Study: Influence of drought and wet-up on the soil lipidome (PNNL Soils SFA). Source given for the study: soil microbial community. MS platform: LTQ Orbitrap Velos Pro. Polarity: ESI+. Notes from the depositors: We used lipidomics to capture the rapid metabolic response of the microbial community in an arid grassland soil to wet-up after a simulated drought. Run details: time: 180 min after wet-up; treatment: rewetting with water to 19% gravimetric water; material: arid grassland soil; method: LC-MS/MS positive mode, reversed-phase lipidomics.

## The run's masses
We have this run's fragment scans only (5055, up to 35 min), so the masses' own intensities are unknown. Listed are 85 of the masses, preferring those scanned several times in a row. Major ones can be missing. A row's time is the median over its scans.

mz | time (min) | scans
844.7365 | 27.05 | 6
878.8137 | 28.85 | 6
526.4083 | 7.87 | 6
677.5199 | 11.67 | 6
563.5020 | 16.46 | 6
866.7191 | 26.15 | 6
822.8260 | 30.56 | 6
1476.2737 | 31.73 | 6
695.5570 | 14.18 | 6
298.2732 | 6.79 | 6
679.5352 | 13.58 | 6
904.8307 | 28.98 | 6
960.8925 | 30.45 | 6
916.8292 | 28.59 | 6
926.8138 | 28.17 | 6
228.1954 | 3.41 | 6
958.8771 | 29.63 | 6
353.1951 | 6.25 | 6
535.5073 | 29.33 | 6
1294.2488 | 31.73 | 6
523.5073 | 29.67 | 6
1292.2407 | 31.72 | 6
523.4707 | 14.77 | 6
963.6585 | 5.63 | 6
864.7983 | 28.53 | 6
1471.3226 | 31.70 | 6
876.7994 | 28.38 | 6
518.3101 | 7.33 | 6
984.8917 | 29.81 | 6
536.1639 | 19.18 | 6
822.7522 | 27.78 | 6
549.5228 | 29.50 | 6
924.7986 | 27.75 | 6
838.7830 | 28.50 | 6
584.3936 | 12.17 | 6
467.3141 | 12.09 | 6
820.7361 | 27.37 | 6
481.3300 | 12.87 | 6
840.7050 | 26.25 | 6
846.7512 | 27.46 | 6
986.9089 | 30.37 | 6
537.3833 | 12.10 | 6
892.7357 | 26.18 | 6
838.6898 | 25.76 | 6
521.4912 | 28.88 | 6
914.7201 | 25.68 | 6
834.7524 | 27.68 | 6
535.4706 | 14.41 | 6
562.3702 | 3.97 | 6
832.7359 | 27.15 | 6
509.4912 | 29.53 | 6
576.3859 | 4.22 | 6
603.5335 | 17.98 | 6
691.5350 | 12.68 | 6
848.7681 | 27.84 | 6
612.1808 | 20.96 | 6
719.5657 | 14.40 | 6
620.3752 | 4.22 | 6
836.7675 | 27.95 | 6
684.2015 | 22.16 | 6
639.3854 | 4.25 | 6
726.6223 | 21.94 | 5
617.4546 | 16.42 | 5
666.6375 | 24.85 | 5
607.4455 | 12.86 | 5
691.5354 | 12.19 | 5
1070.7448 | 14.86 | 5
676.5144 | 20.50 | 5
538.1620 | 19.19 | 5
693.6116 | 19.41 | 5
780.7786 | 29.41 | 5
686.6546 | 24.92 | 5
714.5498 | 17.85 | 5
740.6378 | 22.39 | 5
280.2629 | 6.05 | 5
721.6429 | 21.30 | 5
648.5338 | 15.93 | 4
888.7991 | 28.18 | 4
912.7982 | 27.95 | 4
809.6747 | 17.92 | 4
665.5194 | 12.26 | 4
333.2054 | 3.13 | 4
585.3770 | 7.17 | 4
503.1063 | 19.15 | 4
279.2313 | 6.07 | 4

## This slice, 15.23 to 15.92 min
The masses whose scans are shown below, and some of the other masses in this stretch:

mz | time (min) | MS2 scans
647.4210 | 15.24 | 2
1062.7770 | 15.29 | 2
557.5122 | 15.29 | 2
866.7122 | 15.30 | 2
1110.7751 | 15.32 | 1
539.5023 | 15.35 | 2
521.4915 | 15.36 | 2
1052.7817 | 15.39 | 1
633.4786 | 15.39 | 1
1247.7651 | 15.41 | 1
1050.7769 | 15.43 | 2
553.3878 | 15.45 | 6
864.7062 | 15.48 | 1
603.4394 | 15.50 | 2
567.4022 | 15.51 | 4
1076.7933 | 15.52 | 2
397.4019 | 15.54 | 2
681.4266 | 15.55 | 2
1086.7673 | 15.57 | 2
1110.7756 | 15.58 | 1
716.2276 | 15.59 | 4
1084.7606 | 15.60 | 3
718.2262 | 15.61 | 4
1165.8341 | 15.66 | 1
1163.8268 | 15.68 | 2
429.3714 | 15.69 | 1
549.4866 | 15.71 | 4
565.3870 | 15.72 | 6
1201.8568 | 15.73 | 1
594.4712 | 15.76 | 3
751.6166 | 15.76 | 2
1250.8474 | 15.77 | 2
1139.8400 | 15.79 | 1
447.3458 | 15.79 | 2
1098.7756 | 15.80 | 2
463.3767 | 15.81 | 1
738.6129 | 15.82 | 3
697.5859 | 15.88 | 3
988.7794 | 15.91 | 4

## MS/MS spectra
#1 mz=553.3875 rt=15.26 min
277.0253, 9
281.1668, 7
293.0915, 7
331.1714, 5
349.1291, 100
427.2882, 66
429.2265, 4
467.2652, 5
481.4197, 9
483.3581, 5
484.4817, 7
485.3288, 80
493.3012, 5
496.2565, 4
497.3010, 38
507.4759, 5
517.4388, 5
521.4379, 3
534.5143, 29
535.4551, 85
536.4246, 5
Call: Best ion formula, uncertain: C35H53O5+. This scan alone may not settle the call. Much of the strong signal is not assigned to this ion.

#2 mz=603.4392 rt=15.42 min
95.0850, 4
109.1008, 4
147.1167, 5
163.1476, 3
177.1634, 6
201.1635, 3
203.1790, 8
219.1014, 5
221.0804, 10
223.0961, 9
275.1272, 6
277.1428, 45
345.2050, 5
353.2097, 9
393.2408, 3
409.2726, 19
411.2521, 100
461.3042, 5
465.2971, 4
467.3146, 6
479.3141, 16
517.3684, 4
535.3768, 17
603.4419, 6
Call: Best ion formula, uncertain: C40H59O4+.
Annotated peaks: 147.1167: C11H15+; 177.1634: C13H21+; 203.1790: C15H23+; 219.1014: C13H15O3+; 221.0804: C12H13O4+; 223.0961: C12H15O4+; 275.1272: C16H19O4+; 277.1428: C16H21O4+; 345.2050: C21H29O4+; 353.2097: C23H29O3+; 409.2726: C27H37O3+ loss of C13H22O; 411.2521: C26H35O4+ loss of C14H24; 461.3042: C31H41O3+ loss of C9H18O; 465.2971: C30H41O4+ loss of C10H18; 467.3146: C30H43O4+ loss of C10H16; 479.3141: C31H43O4+ loss of C9H16; 535.3768: C35H51O4+ loss of C5H8; 603.4419: C40H59O4+ precursor

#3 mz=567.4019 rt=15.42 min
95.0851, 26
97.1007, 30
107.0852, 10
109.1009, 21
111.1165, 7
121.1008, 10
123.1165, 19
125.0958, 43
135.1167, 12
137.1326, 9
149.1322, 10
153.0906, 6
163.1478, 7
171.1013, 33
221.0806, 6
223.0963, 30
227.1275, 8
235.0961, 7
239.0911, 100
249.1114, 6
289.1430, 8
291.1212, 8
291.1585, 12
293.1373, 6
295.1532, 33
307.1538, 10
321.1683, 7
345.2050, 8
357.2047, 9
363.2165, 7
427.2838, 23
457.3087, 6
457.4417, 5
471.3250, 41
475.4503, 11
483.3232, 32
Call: Candidate ion formulas, none certain: C36H55O5+ 0.71. If C36H55O5+: assigned ions: 483.3232 C34H43O2+, 471.3250 C33H43O2+, 427.2838 C27H39O4+, 363.2165 C21H31O5+, 357.2047 C22H29O4+, 345.2050 C21H29O4+, 321.1683 C18H25O5+, 307.1538 C17H23O5+, 295.1532 C16H23O5+, 293.1373 C16H21O5+, 291.1585 C17H23O4+, 291.1212 C16H19O5+, 289.1430 C17H21O4+, 249.1114 C14H17O4+, 239.0911 C12H15O5+, 235.0961 C13H15O4+, 227.1275 C12H19O4+, 223.0963 C12H15O4+, 221.0806 C12H13O4+, 171.1013 C9H15O3+, 163.1478 C12H19+, 153.0906 C9H13O2+, 149.1322 C11H17+, 137.1326 C10H17+, 135.1167 C10H15+, 125.0958 C8H13O+, 123.1165 C9H15+, 121.1008 C9H13+, 111.1165 C8H15+, 109.1009 C8H13+, 107.0852 C8H11+, 97.1007 C7H13+, 95.0851 C7H11+.

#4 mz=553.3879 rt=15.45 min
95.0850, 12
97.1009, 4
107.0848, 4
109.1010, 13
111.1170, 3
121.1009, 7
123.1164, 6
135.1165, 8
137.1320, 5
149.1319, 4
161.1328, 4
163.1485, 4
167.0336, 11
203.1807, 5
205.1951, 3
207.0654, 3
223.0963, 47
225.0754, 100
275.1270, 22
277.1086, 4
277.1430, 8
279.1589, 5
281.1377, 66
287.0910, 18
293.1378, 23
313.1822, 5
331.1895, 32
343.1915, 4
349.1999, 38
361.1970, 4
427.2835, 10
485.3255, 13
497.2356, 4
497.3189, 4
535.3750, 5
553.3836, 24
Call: C35H53O5+; most likely C35H52O5 as [M+H]+. No structure assigned. Class: Prenol lipids.
Annotated peaks: 95.0850: C7H11+; 97.1009: C7H13+; 107.0848: C8H11+; 109.1010: C8H13+; 121.1009: C9H13+; 123.1164: C9H15+; 135.1165: C10H15+; 137.1320: C10H17+; 149.1319: C11H17+; 161.1328: C12H17+; 167.0336: C8H7O4+; 223.0963: C12H15O4+; 225.0754: C11H13O5+; 275.1270: C16H19O4+; 277.1430: C16H21O4+; 279.1589: C16H23O4+; 281.1377: C15H21O5+; 287.0910: C16H15O5+; 293.1378: C16H21O5+; 331.1895: C20H27O4+; 349.1999: C20H29O5+; 427.2835: C27H39O4+ loss of C8H14O; 485.3255: C30H45O5+ loss of C5H8; 535.3750: C35H51O4+ loss of H2O; 553.3836: C35H53O5+ precursor

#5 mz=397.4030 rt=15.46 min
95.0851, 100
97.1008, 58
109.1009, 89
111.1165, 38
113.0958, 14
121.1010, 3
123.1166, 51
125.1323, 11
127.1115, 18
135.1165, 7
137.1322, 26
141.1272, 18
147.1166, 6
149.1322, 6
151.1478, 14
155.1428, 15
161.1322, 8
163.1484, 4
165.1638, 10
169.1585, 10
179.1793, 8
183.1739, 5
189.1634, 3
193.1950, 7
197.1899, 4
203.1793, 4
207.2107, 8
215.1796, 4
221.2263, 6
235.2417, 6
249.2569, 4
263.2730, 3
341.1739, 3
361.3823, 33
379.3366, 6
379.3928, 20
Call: C26H53O2+; most likely C26H52O2 as [M+H]+. No structure assigned. Class: Fatty Acyls.
Annotated peaks: 95.0851: C7H11+; 97.1008: C7H13+; 109.1009: C8H13+; 111.1165: C8H15+; 113.0958: C7H13O+; 123.1166: C9H15+; 125.1323: C9H17+; 127.1115: C8H15O+; 135.1165: C10H15+; 137.1322: C10H17+; 141.1272: C9H17O+; 149.1322: C11H17+; 151.1478: C11H19+; 155.1428: C10H19O+; 165.1638: C12H21+; 169.1585: C11H21O+; 179.1793: C13H23+; 183.1739: C12H23O+; 193.1950: C14H25+; 207.2107: C15H27+; 361.3823: C26H49+ loss of 2 H2O; 379.3928: C26H51O+ loss of H2O

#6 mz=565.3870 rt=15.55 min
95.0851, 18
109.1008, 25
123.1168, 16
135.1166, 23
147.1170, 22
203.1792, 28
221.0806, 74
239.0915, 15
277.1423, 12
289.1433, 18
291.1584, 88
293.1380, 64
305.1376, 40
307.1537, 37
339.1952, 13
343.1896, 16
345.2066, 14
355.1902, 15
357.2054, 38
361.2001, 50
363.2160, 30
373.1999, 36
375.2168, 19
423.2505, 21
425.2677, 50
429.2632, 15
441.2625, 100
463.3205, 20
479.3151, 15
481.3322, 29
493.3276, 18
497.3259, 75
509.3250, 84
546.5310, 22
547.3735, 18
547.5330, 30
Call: Ion formula C36H53O5+; adduct and structure open. Class: Prenol lipids.
Annotated peaks: 95.0851: C7H11+; 109.1008: C8H13+; 123.1168: C9H15+; 135.1166: C10H15+; 147.1170: C11H15+; 203.1792: C15H23+; 221.0806: C12H13O4+; 239.0915: C12H15O5+; 277.1423: C16H21O4+; 289.1433: C17H21O4+; 291.1584: C17H23O4+; 293.1380: C16H21O5+; 305.1376: C17H21O5+; 307.1537: C17H23O5+; 339.1952: C22H27O3+; 343.1896: C21H27O4+; 355.1902: C22H27O4+; 357.2054: C22H29O4+; 361.2001: C21H29O5+; 363.2160: C21H31O5+; 373.1999: C22H29O5+ loss of C14H24; 375.2168: C22H31O5+ loss of C14H22; 423.2505: C27H35O4+ loss of C9H18O; 425.2677: C27H37O4+ loss of C9H16O; 429.2632: C26H37O5+ loss of C10H16; 441.2625: C27H37O5+ loss of C9H16; 463.3205: C31H43O3+ loss of C5H10O2; 479.3151: C31H43O4+ loss of C5H10O; 497.3259: C31H45O5+ loss of C5H8; 509.3250: C32H45O5+ loss of C4H8

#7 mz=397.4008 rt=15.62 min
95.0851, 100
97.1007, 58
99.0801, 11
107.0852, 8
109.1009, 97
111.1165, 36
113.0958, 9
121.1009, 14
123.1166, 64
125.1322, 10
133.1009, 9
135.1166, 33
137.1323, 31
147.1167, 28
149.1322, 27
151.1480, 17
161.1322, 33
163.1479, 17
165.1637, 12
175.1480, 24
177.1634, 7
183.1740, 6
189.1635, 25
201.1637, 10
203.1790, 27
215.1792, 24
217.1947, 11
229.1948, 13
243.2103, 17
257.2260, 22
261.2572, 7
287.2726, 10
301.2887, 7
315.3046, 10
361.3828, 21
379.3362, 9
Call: C26H53O2+; most likely C26H52O2 as [M+H]+. No structure assigned. Class: Fatty Acyls.
Annotated peaks: 95.0851: C7H11+; 97.1007: C7H13+; 99.0801: C6H11O+; 107.0852: C8H11+; 109.1009: C8H13+; 111.1165: C8H15+; 113.0958: C7H13O+; 121.1009: C9H13+; 123.1166: C9H15+; 125.1322: C9H17+; 135.1166: C10H15+; 137.1323: C10H17+; 149.1322: C11H17+; 151.1480: C11H19+; 163.1479: C12H19+; 165.1637: C12H21+; 177.1634: C13H21+; 183.1740: C12H23O+; 361.3828: C26H49+ loss of 2 H2O

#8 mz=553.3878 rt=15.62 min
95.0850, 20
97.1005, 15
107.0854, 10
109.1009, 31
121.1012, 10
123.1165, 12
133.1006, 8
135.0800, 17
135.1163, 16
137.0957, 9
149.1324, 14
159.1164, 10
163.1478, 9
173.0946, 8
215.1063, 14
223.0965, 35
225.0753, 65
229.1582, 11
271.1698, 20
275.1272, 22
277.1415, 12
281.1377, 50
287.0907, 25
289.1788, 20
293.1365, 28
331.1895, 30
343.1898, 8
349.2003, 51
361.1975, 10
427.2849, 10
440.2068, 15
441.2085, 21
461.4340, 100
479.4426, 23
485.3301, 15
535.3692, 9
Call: Low-mass fragments fit 163.1478 C12H19+, 159.1164 C12H15+, 149.1324 C11H17+, 137.0957 C9H13O+, 135.1163 C10H15+, 135.0800 C9H11O+, 133.1006 C10H13+, 123.1165 C9H15+, 121.1012 C9H13+, 109.1009 C8H13+, 107.0854 C8H11+, 97.1005 C7H13+, 95.0850 C7H11+.

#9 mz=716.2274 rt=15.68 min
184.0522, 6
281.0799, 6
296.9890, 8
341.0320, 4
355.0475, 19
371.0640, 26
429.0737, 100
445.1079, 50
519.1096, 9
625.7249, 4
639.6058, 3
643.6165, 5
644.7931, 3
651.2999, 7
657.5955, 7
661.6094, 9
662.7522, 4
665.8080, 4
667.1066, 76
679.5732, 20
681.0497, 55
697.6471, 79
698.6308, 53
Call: Likely siloxane background ion. This scan alone may not settle the call.

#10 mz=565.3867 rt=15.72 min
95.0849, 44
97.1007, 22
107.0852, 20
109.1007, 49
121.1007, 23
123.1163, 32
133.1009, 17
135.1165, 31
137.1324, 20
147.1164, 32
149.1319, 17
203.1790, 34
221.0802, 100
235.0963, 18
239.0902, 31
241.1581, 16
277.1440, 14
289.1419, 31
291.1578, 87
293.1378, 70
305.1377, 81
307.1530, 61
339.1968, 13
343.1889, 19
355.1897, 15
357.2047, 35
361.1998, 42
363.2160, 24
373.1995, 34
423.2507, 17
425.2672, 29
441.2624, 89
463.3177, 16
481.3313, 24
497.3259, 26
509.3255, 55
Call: C36H53O5+; most likely C36H52O5 as [M+H]+. No structure assigned. Class: Prenol lipids.
Annotated peaks: 95.0849: C7H11+; 97.1007: C7H13+; 107.0852: C8H11+; 109.1007: C8H13+; 121.1007: C9H13+; 123.1163: C9H15+; 133.1009: C10H13+; 135.1165: C10H15+; 137.1324: C10H17+; 147.1164: C11H15+; 149.1319: C11H17+; 203.1790: C15H23+; 221.0802: C12H13O4+; 235.0963: C13H15O4+; 239.0902: C12H15O5+; 241.1581: C17H21O+; 289.1419: C17H21O4+; 291.1578: C17H23O4+; 293.1378: C16H21O5+; 305.1377: C17H21O5+; 307.1530: C17H23O5+; 343.1889: C21H27O4+; 355.1897: C22H27O4+; 357.2047: C22H29O4+; 361.1998: C21H29O5+; 363.2160: C21H31O5+; 373.1995: C22H29O5+ loss of C14H24; 423.2507: C27H35O4+ loss of C9H18O; 425.2672: C27H37O4+ loss of C9H16O; 441.2624: C27H37O5+ loss of C9H16; 463.3177: C31H43O3+ loss of C5H10O2; 481.3313: C31H45O4+ loss of C5H8O; 497.3259: C31H45O5+ loss of C5H8; 509.3255: C32H45O5+ loss of C4H8
Candidates for C36H52O5 [M+H]+, with the chance of each: CCC(C)C(=O)C12C(=O)C3=C(OC(C)(C)C4OC34)C(CC=C(C)C)(CC(CC=C(C)C)C1(C)CCC=C(C)C)C2=O (in silico) (11%); C=C(C)C=CCC1(C)C(CC=C(C)C)CC2(CC=C(C)C)C(=O)C3=C(OC(C(C)(C)O)C3)C1(C(=O)C(C)CC)C2=O (in silico) (3%); other (86%)

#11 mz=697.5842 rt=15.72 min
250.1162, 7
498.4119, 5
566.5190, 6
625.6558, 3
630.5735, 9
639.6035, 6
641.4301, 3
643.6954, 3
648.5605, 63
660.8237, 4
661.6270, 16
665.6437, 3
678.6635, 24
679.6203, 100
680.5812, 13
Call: Likely inorganic or metal-containing ion.

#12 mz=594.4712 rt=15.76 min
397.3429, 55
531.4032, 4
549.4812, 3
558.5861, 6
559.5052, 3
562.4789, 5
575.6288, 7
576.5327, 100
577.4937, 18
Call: Best ion formula, uncertain: C35H64NO6+.

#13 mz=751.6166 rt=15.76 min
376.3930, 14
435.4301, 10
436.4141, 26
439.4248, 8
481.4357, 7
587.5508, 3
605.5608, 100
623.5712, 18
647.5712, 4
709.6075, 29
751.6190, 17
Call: Candidate ion formulas, none certain: C44H83N2O7+ 0.41. Mass differences fit C2H2O to 709.6075, C6H10O4 to 605.5608.

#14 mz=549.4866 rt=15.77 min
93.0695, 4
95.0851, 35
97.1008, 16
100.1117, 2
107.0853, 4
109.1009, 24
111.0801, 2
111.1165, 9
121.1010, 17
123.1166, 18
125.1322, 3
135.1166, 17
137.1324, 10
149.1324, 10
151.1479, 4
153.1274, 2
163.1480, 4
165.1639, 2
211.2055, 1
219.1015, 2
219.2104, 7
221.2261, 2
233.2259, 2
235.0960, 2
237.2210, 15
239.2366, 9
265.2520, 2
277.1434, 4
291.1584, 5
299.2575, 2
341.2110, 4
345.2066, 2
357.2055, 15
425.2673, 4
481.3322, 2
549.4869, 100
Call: C35H65O4+; most likely C35H66O5 as [M+H-H2O]+. No structure assigned. Class: Glycerolipids.
Annotated peaks: 93.0695: C7H9+; 95.0851: C7H11+; 97.1008: C7H13+; 107.0853: C8H11+; 109.1009: C8H13+; 111.0801: C7H11O+; 111.1165: C8H15+; 121.1010: C9H13+; 123.1166: C9H15+; 125.1322: C9H17+; 135.1166: C10H15+; 137.1324: C10H17+; 149.1324: C11H17+; 151.1479: C11H19+; 153.1274: C10H17O+; 163.1480: C12H19+; 165.1639: C12H21+; 211.2055: C14H27O+; 219.2104: C16H27+; 221.2261: C16H29+; 233.2259: C17H29+; 237.2210: C16H29O+; 239.2366: C16H31O+; 265.2520: C18H33O+; 299.2575: C18H35O3+; 549.4869: C35H65O4+ precursor

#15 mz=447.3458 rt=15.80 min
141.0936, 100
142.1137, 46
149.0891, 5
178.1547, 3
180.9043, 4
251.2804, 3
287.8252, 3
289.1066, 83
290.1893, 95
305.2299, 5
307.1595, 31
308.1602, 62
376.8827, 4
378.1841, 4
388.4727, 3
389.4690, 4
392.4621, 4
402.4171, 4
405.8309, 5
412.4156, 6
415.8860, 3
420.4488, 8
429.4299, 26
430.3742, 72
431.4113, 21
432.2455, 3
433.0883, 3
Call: Ion formula C28H47O4+; adduct and structure open. This scan alone may not settle the call. Much of the strong signal is not assigned to this ion.

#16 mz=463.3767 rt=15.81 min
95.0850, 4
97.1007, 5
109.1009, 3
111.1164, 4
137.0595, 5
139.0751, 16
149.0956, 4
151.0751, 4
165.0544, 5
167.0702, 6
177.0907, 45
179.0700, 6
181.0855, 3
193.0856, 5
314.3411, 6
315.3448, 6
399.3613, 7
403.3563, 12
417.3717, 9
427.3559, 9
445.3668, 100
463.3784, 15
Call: C29H51O4+; most likely C29H50O4 as [M+H]+. No structure assigned.
Annotated peaks: 95.0850: C7H11+; 97.1007: C7H13+; 111.1164: C8H15+; 137.0595: C8H9O2+; 139.0751: C8H11O2+; 149.0956: C10H13O+; 151.0751: C9H11O2+; 165.0544: C9H9O3+; 167.0702: C9H11O3+; 177.0907: C11H13O2+; 179.0700: C10H11O3+; 193.0856: C11H13O3+; 399.3613: C28H47O+ loss of CH2O2 + H2O; 403.3563: C27H47O2+ loss of C2H4O2; 417.3717: C28H49O2+ loss of CH2O2; 427.3559: C29H47O2+ loss of 2 H2O; 445.3668: C29H49O3+ loss of H2O; 463.3784: C29H51O4+ precursor
Candidates for C29H50O4 [M+H]+, with the chance of each: CC1=C(C)C(=O)C2(CCC(C)(O)CCCC(C)CCCC(C)CCCC(C)C)OC2(C)C1=O (12%); Alpha-Tocospiro A, CC(=O)C1(O)C(C)=C(C)C(=O)C12CCC(C)(CCCC(C)CCCC(C)CCCC(C)C)O2 (11%); CC1=C(CCC(C)(O)CCCC(C)CCCC(C)CCCC(C)C)C(=O)C2(C)OC2(C)C1=O (11%); CC(=O)C12OC(C)(CCCC(C)CCCC(C)CCCC(C)C)CCC1(O)C(=O)C(C)=C2C (5%); CC1=C2CCC(C)(CCCC(C)CCCC(C)CCCC(C)C)OC23OC3(C)C(C)(O)C1=O (3%); other (58%)

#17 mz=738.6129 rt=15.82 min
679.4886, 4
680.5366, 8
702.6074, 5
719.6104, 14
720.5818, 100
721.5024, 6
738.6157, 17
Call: Candidate ion formulas, none certain: C44H85NO5P+ 0.11.

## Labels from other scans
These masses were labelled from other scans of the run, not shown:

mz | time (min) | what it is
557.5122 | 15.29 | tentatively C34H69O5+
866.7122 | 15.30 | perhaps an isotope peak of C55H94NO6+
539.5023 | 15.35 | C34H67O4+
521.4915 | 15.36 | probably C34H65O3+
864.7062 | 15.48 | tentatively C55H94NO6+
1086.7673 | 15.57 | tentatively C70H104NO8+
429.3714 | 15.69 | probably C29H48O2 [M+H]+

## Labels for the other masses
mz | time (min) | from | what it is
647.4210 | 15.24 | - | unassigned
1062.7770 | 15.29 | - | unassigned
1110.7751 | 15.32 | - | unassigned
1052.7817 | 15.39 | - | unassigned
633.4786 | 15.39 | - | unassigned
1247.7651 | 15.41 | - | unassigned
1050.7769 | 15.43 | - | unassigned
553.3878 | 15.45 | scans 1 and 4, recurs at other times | probably C35H52O5 [M+H]+ (perhaps background, or a peak's tail)
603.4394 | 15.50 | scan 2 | tentatively C40H59O4+
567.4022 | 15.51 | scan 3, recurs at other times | unassigned (perhaps background, or a peak's tail)
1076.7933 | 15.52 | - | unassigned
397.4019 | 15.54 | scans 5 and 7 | probably C26H52O2 [M+H]+
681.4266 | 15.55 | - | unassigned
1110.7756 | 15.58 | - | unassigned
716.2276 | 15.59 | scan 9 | probably a siloxane background ion
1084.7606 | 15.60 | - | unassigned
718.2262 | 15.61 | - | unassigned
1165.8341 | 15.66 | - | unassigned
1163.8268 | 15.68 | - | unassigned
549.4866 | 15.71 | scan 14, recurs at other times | probably C35H66O5 [M+H-H2O]+ (perhaps background, or a peak's tail)
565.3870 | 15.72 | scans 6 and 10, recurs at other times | probably C36H52O5 [M+H]+ (perhaps background, or a peak's tail)
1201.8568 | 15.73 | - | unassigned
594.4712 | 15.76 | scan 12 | tentatively C35H64NO6+
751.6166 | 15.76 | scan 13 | unassigned
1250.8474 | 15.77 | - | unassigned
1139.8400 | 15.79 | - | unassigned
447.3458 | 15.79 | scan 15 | probably C28H47O4+ (the spectrum may be mixed)
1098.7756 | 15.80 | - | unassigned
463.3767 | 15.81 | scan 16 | probably C29H50O4 [M+H]+
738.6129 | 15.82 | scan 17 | unassigned
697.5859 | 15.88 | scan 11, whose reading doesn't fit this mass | unassigned
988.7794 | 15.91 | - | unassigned